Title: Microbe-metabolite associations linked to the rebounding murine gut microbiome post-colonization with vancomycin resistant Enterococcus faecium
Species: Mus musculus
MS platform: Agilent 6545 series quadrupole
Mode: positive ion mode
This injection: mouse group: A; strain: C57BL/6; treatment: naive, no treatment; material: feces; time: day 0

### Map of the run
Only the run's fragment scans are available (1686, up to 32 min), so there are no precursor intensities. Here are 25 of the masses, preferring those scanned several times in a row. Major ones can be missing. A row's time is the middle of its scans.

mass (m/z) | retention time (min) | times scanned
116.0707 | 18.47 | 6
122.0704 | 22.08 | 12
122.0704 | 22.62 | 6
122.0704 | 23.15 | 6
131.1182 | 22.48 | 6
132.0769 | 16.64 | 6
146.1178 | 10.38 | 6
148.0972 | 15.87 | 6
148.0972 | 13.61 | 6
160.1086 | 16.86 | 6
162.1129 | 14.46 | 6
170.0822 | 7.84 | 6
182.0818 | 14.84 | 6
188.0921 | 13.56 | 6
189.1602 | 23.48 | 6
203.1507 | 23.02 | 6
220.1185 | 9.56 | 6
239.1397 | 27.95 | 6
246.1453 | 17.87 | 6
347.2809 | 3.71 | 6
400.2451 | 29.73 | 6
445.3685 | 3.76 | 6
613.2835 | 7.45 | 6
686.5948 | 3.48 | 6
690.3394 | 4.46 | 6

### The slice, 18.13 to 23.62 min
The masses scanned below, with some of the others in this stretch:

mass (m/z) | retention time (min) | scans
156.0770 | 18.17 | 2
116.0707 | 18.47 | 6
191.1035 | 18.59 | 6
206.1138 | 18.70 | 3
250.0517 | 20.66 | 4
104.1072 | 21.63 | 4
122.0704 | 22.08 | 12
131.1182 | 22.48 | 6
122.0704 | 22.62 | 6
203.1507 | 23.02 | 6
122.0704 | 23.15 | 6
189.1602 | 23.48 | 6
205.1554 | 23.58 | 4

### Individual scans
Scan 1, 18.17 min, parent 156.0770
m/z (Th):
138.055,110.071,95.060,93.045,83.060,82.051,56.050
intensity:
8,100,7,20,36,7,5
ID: Putatively histidine (C6H9N3O2, [M+H]+): NC(Cc1c[nH]cn1)C(=O)O.
Peaks:
56.050 = C3H6N+
83.060 = C4H7N2+ (*Cc1c[nH]cn1)
93.045 = C5H5N2+
95.060 = C5H7N2+
110.071 = C5H8N3+ histidine immonium

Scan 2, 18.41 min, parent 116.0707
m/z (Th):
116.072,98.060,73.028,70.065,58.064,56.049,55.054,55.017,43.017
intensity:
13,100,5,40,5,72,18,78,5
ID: Ion formula C5H10NO2+; adduct and structure open.
Peaks:
43.017 = C2H3O+
55.017 = C3H3O+
55.054 = C4H7+
56.049 = C3H6N+
58.064 = C3H8N+
70.065 = C4H8N+
73.028 = C3H5O2+
98.060 = C5H8NO+

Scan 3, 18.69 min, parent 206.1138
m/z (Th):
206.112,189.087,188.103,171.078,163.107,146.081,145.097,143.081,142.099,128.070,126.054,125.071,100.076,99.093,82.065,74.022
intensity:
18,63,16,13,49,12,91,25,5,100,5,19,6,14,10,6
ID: Ion C7H16N3O4+, likely [M+H]+ of C7H15N3O4; structure open. Likely class: Carboxylic acids and derivatives.
Peaks:
82.065 = C5H8N+
100.076 = C5H10NO+
125.071 = C6H9N2O+
128.070 = C6H10NO2+
143.081 = C6H11N2O2+
145.097 = C6H13N2O2+
146.081 = C6H12NO3+
163.107 = C6H15N2O3+
188.103 = C7H14N3O3+
189.087 = C7H13N2O4+
206.112 = precursor
Chance of each structure for C7H15N3O4 [M+H]+:
2-amino-6-(carbamoylamino)-4-hydroxyhexanoic acid, NC(=O)NCCC(O)CC(N)C(=O)O, p=0.17
2-amino-6-(carbamoylamino)-5-hydroxyhexanoic acid, NC(=O)NCC(O)CCC(N)C(=O)O (in silico), p=0.14
other, p=0.69

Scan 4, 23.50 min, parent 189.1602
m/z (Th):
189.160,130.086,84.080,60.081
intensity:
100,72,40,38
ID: Ion formula C9H21N2O2+; adduct and structure open.
Peaks:
60.081 = C3H10N+
84.080 = C5H10N+
130.086 = C6H12NO2+
189.160 = precursor

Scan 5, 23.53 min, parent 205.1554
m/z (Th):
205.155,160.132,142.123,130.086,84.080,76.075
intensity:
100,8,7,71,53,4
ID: Ion C9H21N2O3+, likely [M+H]+ of C9H20N2O3; structure open. Likely class: Carboxylic acids and derivatives.
Peaks:
76.075 = C3H10NO+
84.080 = C5H10N+
130.086 = C6H12NO2+
142.123 = C8H16NO+
160.132 = C8H18NO2+
205.155 = precursor

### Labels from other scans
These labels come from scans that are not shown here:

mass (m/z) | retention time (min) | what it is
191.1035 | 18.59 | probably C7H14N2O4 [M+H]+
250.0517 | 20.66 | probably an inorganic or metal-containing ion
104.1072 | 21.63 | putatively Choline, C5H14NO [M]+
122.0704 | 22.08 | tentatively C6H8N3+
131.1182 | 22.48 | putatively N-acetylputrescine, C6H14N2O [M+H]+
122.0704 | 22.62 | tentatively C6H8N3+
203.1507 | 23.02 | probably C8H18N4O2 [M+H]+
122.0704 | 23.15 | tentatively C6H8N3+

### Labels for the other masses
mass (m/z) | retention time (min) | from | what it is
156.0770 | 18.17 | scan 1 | putatively histidine, C6H9N3O2 [M+H]+
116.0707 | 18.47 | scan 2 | C5H10NO2+
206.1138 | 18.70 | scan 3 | probably C7H15N3O4 [M+H]+
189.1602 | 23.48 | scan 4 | C9H21N2O2+
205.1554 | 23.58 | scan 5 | probably C9H20N2O3 [M+H]+